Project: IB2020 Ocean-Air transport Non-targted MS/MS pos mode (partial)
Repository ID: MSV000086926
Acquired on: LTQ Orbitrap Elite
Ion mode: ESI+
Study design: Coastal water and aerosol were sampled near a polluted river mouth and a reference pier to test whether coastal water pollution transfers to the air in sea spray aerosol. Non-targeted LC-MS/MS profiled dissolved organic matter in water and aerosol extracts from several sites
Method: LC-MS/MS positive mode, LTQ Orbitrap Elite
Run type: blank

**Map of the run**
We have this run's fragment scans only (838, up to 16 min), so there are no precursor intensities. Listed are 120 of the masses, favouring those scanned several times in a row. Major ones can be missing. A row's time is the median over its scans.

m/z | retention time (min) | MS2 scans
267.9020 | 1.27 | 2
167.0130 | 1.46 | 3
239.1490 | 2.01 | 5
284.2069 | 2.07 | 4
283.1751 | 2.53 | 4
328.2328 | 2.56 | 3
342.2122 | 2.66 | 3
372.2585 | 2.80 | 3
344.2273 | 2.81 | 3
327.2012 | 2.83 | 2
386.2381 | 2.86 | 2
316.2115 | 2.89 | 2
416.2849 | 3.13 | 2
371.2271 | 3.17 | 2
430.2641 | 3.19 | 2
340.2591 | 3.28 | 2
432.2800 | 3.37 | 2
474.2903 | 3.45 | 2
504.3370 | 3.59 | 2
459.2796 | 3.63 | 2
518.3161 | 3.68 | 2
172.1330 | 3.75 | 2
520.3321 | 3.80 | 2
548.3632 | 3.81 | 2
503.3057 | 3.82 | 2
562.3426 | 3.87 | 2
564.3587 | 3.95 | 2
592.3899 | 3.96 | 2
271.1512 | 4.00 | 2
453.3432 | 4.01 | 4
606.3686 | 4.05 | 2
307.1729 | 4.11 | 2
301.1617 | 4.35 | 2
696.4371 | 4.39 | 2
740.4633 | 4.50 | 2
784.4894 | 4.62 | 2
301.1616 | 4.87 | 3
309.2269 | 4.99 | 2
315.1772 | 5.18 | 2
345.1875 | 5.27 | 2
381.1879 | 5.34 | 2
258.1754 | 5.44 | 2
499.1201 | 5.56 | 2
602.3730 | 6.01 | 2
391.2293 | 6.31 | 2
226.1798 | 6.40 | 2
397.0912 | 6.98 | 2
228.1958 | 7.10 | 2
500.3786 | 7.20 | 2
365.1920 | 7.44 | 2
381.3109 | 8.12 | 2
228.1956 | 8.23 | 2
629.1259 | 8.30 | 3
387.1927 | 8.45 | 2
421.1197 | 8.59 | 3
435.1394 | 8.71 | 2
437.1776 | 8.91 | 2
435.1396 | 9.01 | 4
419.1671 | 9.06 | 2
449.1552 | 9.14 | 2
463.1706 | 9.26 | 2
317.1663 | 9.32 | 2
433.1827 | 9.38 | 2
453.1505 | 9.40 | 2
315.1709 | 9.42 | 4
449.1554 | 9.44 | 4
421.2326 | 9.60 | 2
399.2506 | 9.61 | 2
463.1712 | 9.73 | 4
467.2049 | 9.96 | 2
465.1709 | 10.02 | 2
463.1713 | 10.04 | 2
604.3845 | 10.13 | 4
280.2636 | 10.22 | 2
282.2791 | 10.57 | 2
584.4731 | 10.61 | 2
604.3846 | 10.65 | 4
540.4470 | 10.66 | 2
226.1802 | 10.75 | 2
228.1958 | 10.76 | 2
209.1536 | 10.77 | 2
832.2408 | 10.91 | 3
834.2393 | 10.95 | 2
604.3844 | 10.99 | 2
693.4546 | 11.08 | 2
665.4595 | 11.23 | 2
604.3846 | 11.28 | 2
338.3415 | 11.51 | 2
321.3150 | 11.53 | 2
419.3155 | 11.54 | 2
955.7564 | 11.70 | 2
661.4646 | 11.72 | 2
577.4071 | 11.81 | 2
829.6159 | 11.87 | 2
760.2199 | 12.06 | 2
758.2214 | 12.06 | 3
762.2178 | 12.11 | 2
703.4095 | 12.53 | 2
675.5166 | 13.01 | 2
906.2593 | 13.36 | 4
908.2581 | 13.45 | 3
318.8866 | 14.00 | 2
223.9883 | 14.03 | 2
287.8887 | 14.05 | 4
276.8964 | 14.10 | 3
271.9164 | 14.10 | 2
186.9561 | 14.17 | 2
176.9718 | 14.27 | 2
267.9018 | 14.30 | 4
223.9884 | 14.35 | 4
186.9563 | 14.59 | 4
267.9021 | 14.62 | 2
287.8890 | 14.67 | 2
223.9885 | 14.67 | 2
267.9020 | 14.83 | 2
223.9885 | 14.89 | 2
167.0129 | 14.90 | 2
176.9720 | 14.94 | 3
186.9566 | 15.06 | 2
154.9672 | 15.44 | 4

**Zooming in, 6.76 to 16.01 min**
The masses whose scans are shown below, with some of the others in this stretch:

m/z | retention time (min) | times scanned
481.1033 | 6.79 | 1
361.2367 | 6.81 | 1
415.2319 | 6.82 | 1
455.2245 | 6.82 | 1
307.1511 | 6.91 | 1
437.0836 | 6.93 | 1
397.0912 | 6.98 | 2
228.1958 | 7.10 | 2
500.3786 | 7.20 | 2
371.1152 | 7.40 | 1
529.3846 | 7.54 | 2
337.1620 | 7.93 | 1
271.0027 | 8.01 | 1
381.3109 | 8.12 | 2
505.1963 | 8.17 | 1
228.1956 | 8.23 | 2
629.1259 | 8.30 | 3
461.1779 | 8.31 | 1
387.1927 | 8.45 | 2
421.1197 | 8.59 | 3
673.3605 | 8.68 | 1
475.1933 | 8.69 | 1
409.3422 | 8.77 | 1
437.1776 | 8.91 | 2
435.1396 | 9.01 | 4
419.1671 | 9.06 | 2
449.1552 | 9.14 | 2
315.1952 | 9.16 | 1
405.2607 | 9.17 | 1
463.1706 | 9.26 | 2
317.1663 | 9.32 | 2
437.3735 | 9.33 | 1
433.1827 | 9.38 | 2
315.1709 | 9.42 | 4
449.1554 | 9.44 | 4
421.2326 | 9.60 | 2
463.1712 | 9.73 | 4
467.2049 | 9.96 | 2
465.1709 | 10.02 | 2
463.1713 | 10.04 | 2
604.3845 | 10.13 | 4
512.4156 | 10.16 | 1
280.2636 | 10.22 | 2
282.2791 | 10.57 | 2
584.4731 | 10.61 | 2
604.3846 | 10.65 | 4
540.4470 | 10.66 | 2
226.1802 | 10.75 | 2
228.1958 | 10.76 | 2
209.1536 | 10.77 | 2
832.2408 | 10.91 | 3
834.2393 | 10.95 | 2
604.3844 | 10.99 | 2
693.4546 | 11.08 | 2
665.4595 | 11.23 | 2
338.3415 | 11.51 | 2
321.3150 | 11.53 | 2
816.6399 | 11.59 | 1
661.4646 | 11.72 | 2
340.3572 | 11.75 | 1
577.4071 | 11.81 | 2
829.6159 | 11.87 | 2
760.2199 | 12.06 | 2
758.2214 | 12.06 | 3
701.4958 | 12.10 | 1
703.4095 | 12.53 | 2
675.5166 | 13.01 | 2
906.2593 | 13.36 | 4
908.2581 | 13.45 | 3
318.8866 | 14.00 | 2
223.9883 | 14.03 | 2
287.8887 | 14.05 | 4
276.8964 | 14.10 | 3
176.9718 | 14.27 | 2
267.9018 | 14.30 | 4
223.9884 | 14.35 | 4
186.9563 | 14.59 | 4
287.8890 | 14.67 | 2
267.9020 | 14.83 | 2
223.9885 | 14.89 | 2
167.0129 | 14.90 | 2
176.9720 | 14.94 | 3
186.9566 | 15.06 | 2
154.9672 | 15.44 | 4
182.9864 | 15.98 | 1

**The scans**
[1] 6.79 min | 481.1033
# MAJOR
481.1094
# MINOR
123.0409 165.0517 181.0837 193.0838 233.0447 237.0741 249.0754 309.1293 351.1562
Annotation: No confident formula. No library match.

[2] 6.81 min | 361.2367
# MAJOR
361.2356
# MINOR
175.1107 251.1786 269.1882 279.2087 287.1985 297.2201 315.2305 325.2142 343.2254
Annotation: Ion C22H33O4+, likely [M+H]+ of C22H32O4; structure open. Confidence 0.92.
Candidates for C22H32O4 [M+H]+, with the chance of each: CC(C(=O)O)C1CCC2C3CCC4CC5CCC4(C)C3(O5)C(=O)CC12C, p=0.19 | CC(C(=O)O)C1CCC2C3CCC4CC(=O)CCC4(C)C3C(=O)CC12C, p=0.06 | CC(C(=O)O)C1CCC2C3CCC4CC(O)CCC4(C)C3=CC(=O)C12C, p=0.05 | something else, p=0.70
Assigned peaks: 175.1107 C12H15O+ | 251.1786 C19H23+ | 297.2201 C21H29O+ | 315.2305 C21H31O2+ | 343.2254 C22H31O3+ | 361.2356 C22H33O4+ precursor

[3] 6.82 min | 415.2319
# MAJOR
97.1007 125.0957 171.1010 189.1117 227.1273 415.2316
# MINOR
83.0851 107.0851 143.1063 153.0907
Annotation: Composition C21H35O8+; not identified further. Confidence 0.96.
Assigned peaks: 83.0851 C6H11+ | 97.1007 C7H13+ | 107.0851 C8H11+ | 125.0957 C8H13O+ | 143.1063 C8H15O2+ | 153.0907 C9H13O2+ | 171.1010 C9H15O3+ | 189.1117 C9H17O4+ | 227.1273 C12H19O4+ | 415.2316 C21H35O8+ precursor

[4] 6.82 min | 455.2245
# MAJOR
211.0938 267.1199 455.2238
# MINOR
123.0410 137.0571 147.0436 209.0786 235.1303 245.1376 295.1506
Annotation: Ion C21H36NaO9+, likely [M+Na]+ of C21H36O9; structure open. Confidence 0.94.
Assigned peaks: 123.0410 C5H8NaO2+ | 137.0571 C6H10NaO2+ | 147.0436 C9H7O2+ | 209.0786 C9H14NaO4+ | 211.0938 C9H16NaO4+ | 235.1303 C12H20NaO3+ | 245.1376 C12H21O5+ | 267.1199 C12H20NaO5+ | 295.1506 C14H24NaO5+ | 455.2238 C21H36NaO9+ precursor

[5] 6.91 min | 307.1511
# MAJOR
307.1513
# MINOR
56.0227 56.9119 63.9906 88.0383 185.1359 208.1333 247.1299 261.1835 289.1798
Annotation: Tentative composition C15H24NaO5+. A better scan would help confirm this.

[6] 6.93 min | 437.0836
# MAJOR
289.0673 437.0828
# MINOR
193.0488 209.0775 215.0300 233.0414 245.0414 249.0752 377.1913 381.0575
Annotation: Ion C21H18NaO9+, likely [M+Na]+ of C21H18O9; structure open. Confidence 0.95.
Candidates for C21H18O9 [M+Na]+, with the chance of each: O=C(O)c1ccccc1C(=O)OCCOC(=O)c1ccccc1C(=O)OCC1CO1 (in silico), p=0.20 | something else, p=0.80
Assigned peaks: 193.0488 C10H9O4+ | 215.0300 C10H8NaO4+ | 233.0414 C10H10NaO5+ | 245.0414 C11H10NaO5+ | 249.0752 C13H13O5+ | 289.0673 C13H14NaO6+ | 381.0575 C18H14NaO8+ | 437.0828 C21H18NaO9+ precursor

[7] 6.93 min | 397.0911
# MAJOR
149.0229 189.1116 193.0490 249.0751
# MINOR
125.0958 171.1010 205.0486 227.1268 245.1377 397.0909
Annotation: Appears at about the same time as scan 6, and the two masses fit one molecule, C21H18O9, as [M+Na]+ there and [M+H-H2O]+ here. The ion is then C21H17O8+.
Assigned peaks: 149.0229 C8H5O3+ | 193.0490 C10H9O4+ | 205.0486 C11H9O4+ | 249.0751 C13H13O5+ | 397.0909 C21H17O8+ precursor

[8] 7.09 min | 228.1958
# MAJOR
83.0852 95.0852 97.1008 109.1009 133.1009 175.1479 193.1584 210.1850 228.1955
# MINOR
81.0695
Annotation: Composition C13H26NO2+; not identified further. Confidence 1.00. Likely class: Fatty Acyls.
Assigned peaks: 81.0695 C6H9+ | 83.0852 C6H11+ | 95.0852 C7H11+ | 97.1008 C7H13+ | 109.1009 C8H13+ | 133.1009 C10H13+ | 175.1479 C13H19+ | 193.1584 C13H21O+ | 210.1850 C13H24NO+ | 228.1955 C13H26NO2+ precursor

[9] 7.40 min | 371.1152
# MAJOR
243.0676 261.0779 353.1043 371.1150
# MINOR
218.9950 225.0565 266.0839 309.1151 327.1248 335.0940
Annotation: Losses from the precursor: H2O to 353.1043. Formula candidates: C20H20ClN2O3+ 0.53; C19H20N2O4P+ 0.30; C17H23O7S+ 0.14. If right, neutral C20H19ClN2O3, [M+H]+. If C20H20ClN2O3+: peaks explained: 353.1043 C20H18ClN2O2+, 335.0940 C20H16ClN2O+, 327.1248 C19H20ClN2O+, 309.1151 C19H18ClN2+, 261.0779 C14H14ClN2O+, 243.0676 C14H12ClN2+. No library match.

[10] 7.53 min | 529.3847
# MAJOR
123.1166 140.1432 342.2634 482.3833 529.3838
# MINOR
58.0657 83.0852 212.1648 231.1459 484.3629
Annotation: Tentative composition C28H53N2O7+. Confidence 0.58.
Assigned peaks: 58.0657 C3H8N+ | 83.0852 C6H11+ | 123.1166 C9H15+ | 140.1432 C9H18N+ | 342.2634 C19H36NO4+ | 484.3629 C27H50NO6+ | 529.3838 C28H53N2O7+ precursor

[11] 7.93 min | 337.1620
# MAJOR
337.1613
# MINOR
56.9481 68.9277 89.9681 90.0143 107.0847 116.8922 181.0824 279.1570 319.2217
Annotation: Tentative composition C16H26NaO6+.

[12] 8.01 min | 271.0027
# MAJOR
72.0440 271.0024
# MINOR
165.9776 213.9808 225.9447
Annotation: Losses from the precursor: C2H7N to 225.9447. Formula candidates: C11H9Cl2N2O2+ 0.14. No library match.

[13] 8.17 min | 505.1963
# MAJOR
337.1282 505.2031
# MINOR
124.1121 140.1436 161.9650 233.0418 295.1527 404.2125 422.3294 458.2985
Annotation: No confident formula. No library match.

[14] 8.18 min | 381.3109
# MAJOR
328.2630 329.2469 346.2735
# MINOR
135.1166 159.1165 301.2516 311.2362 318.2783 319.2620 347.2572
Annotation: Tentative composition C22H41N2O3+. The call may need more than this one scan. Some main peaks are unassigned, so the spectrum may be mixed.

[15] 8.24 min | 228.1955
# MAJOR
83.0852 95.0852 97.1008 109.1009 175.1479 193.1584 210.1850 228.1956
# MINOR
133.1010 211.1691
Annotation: Composition C13H26NO2+; not identified further. Confidence 1.00. Likely class: Fatty Acyls.
Assigned peaks: 83.0852 C6H11+ | 95.0852 C7H11+ | 97.1008 C7H13+ | 109.1009 C8H13+ | 133.1010 C10H13+ | 175.1479 C13H19+ | 193.1584 C13H21O+ | 210.1850 C13H24NO+ | 211.1691 C13H23O2+ | 228.1956 C13H26NO2+ precursor

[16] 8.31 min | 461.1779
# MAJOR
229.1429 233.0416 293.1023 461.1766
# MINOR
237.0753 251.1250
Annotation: Tentative composition C22H30NaO9+. Confidence 0.68.
Assigned peaks: 229.1429 C12H21O4+ | 233.0416 C10H10NaO5+ | 237.0753 C12H13O5+ | 251.1250 C12H20NaO4+ | 293.1023 C15H17O6+ | 461.1766 C22H30NaO9+ precursor

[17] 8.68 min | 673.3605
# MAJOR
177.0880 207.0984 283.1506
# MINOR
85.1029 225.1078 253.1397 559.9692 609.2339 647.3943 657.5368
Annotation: Formula candidates: C41H50N2NaO5+ 0.14. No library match.

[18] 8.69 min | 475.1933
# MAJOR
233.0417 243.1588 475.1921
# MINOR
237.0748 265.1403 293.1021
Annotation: Tentative composition C23H32NaO9+. Confidence 0.68.
Assigned peaks: 233.0417 C10H10NaO5+ | 237.0748 C12H13O5+ | 243.1588 C13H23O4+ | 265.1403 C13H22NaO4+ | 475.1921 C23H32NaO9+ precursor

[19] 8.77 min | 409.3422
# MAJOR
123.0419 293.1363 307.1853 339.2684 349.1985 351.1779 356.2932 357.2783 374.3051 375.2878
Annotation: Losses from the precursor: H2O + NH3 to 374.3051. No confident formula. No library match.

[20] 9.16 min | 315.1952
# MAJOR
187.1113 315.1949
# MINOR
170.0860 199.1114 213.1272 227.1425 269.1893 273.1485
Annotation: [M+H]+, C20H26O3, CC(C)c1ccc2c(c1)C(=O)CC1C(C)(C(=O)O)CCCC21C, 1,4a-dimethyl-9-oxo-7-propan-2-yl-3,4,10,10a-tetrahydro-2H-phenanthrene-1-carboxylic acid [level 2].
Assigned peaks: 187.1113 C13H15O+ | 199.1114 C14H15O+ | 213.1272 C15H17O+ | 227.1425 C16H19O+ | 269.1893 C19H25O+ | 273.1485 C17H21O3+ | 315.1949 C20H27O3+ precursor

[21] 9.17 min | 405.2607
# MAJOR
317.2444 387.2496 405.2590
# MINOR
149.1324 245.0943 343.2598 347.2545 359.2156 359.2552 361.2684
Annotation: Ion C22H38NaO5+, likely [M+Na]+ of C22H38O5; structure open. Confidence 0.94.
Assigned peaks: 149.1324 C11H17+ | 317.2444 C19H34NaO2+ | 343.2598 C21H36NaO2+ | 347.2545 C20H36NaO3+ | 359.2552 C21H36NaO3+ | 387.2496 C22H36NaO4+ | 405.2590 C22H38NaO5+ precursor

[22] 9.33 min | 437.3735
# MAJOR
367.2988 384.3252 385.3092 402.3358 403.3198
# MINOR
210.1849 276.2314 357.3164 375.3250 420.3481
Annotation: Losses from the precursor: H2O + NH3 to 402.3358. Formula candidates: C26H49N2O3+ 0.87. If right, neutral C26H48N2O3, [M+H]+. If C26H49N2O3+: fragment formulas: 402.3358 C26H44NO2+, 384.3252 C26H42NO+, 375.3250 C25H43O2+, 276.2314 C18H30NO+, 210.1849 C13H24NO+. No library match.

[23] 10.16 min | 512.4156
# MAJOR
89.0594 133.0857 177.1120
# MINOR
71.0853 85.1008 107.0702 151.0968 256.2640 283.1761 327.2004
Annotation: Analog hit: Polidocanol | CCCCCCCCCCCCOCCOCCOCCOCCOCCOCCOCCOCCOCCO | [M+NH4]+ | delta -88.0524 | -C4H8O2. Likely C26H54O8, observed as [M+NH4]+. The scaffold is a hypothesis.
Assigned peaks: 71.0853 C5H11+ | 85.1008 C6H13+ | 89.0594 C4H9O2+ | 107.0702 C4H11O3+ | 133.0857 C6H13O3+ | 151.0968 C6H15O4+ | 177.1120 C8H17O4+ | 327.2004 C14H31O8+

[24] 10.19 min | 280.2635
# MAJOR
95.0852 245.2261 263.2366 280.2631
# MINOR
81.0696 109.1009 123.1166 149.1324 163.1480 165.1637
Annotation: Composition C18H34NO+; not identified further. Confidence 1.00.
Assigned peaks: 81.0696 C6H9+ | 95.0852 C7H11+ | 109.1009 C8H13+ | 123.1166 C9H15+ | 149.1324 C11H17+ | 163.1480 C12H19+ | 165.1637 C12H21+ | 245.2261 C18H29+ | 263.2366 C18H31O+ | 280.2631 C18H34NO+ precursor

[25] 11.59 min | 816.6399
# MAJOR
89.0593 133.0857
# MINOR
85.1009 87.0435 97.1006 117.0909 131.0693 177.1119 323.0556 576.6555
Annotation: Ion C42H90NO13+, likely [M+NH4]+ of C42H86O13; structure open. Confidence 0.94. Likely class: Organooxygen compounds.
Assigned peaks: 85.1009 C6H13+ | 87.0435 C4H7O2+ | 89.0593 C4H9O2+ | 97.1006 C7H13+ | 117.0909 C6H13O2+ | 131.0693 C6H11O3+ | 133.0857 C6H13O3+ | 177.1119 C8H17O4+

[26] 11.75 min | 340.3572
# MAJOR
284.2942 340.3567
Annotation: Composition C22H46NO+; not identified further. Confidence 0.95.
Assigned peaks: 284.2942 C18H38NO+ | 340.3567 C22H46NO+ precursor

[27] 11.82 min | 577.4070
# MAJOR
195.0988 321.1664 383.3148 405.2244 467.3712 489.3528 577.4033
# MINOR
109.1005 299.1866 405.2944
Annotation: Ion C32H58NaO7+, likely [M+Na]+ of C32H58O7; structure open. Confidence 0.98. Likely class: Glycerolipids.
Assigned peaks: 109.1005 C8H13+ | 195.0988 C9H16NaO3+ | 321.1664 C16H26NaO5+ | 383.3148 C23H43O4+ | 405.2244 C21H34NaO6+ | 467.3712 C28H51O5+ | 489.3528 C28H50NaO5+ | 577.4033 C32H58NaO7+ precursor

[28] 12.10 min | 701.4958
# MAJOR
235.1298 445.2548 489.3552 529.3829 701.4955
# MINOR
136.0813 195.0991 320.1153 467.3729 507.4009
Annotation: Ion C40H70NaO8+, likely [M+Na]+ of C40H70O8; structure open. Confidence 0.93.
Assigned peaks: 195.0991 C9H16NaO3+ | 235.1298 C12H20NaO3+ | 445.2548 C24H38NaO6+ | 467.3729 C28H51O5+ | 507.4009 C29H56NaO5+ | 701.4955 C40H70NaO8+ precursor

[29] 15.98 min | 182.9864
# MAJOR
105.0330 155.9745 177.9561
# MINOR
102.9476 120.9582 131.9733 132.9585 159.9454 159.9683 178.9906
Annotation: Likely inorganic or metal-containing ion. Confidence 0.80.

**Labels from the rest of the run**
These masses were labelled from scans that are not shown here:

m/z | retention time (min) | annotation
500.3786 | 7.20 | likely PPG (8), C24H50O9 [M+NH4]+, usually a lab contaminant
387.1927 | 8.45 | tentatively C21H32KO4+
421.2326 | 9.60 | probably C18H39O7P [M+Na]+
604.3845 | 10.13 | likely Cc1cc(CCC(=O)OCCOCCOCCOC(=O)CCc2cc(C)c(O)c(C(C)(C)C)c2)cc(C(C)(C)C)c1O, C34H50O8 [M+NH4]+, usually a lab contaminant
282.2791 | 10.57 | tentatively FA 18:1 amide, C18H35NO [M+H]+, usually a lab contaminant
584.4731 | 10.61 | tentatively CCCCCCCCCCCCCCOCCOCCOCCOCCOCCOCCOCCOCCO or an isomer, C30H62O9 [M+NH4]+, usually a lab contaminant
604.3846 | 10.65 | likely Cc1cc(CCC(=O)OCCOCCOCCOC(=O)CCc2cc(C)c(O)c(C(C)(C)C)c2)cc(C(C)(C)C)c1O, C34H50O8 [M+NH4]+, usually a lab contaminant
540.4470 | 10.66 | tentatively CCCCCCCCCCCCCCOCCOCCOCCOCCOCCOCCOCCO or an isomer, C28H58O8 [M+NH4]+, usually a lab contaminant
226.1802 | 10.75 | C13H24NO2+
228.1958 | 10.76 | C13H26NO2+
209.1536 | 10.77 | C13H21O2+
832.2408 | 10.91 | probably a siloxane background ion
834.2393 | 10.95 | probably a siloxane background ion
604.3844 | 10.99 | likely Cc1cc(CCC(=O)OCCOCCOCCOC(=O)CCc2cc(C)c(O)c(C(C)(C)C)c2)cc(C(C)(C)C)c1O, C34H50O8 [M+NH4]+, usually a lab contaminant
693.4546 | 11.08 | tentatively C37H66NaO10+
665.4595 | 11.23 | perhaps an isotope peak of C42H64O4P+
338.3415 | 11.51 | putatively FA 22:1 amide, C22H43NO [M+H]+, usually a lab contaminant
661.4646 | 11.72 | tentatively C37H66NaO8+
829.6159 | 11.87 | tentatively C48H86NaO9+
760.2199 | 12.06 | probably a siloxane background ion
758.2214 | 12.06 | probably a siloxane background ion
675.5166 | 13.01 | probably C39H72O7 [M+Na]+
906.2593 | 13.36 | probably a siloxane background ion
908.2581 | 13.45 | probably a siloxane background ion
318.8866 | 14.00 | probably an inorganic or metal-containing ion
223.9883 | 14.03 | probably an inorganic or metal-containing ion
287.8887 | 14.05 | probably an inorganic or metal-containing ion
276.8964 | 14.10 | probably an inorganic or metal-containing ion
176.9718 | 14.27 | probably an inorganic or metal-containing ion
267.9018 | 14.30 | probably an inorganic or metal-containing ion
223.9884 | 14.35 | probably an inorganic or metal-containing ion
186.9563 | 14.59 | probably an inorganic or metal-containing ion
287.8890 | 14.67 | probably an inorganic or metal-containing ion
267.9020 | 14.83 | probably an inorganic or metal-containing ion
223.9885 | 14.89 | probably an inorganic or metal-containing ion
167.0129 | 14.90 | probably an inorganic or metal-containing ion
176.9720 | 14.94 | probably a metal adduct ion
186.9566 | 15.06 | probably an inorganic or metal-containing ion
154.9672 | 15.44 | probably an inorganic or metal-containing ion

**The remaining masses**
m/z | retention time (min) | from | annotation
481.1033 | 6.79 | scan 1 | unlabelled
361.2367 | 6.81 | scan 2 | probably C22H32O4 [M+H]+
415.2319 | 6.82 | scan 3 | C21H35O8+
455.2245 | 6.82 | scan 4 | probably C21H36O9 [M+Na]+
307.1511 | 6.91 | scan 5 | tentatively C15H24NaO5+
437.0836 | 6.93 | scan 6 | probably C21H18O9 [M+Na]+
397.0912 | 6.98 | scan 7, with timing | probably [M+H-H2O]+ of the molecule that gives 437.0836 (C21H18O9)
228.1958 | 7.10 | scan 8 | C13H26NO2+
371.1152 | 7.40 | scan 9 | unlabelled
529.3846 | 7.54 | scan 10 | tentatively C28H53N2O7+
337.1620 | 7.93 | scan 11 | tentatively C16H26NaO6+
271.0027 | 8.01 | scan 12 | unlabelled
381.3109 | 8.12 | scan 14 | tentatively C22H41N2O3+ (the spectrum may be mixed)
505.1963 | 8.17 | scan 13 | unlabelled
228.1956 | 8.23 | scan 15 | C13H26NO2+
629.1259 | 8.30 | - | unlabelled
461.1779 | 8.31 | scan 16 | tentatively C22H30NaO9+
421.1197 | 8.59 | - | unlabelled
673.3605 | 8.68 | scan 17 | unlabelled
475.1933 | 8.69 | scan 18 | tentatively C23H32NaO9+
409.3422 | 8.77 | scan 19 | unlabelled
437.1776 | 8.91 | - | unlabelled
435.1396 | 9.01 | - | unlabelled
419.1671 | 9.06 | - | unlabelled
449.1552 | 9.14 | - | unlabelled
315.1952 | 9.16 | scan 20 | putatively 1,4a-dimethyl-9-oxo-7-propan-2-yl-3,4,10,10a-tetrahydro-2H-phenanthrene-1-carboxylic acid, C20H26O3 [M+H]+
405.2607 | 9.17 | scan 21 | probably C22H38O5 [M+Na]+
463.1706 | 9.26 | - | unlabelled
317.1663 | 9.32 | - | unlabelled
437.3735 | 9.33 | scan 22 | unlabelled
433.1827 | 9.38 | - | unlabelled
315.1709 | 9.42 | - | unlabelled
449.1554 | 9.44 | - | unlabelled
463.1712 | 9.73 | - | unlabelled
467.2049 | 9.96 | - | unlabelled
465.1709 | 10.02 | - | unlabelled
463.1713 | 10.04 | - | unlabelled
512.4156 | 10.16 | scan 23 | probably C26H54O8 [M+NH4]+
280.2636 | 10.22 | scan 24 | C18H34NO+
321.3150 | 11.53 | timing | probably [M+H-NH3]+ of the molecule that gives 338.3415 (putatively FA 22:1 amide), usually a lab contaminant
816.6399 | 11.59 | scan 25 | probably C42H86O13 [M+NH4]+
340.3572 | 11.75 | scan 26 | C22H46NO+
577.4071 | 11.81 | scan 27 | probably C32H58O7 [M+Na]+
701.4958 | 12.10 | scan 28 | probably C40H70O8 [M+Na]+
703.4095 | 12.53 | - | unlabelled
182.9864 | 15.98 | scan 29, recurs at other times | probably an inorganic or metal-containing ion (perhaps background, or a peak's tail)

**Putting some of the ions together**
- At 6.93 min, 2 masses probably come from one molecule, C21H18O9: 437.0836 [M+Na]+ and 397.0912 [M+H-H2O]+.
- At 11.51 min, 2 masses probably come from one molecule, putatively FA 22:1 amide (C22H43NO), usually a lab contaminant: 338.3415 [M+H]+ and 321.3150 [M+H-NH3]+.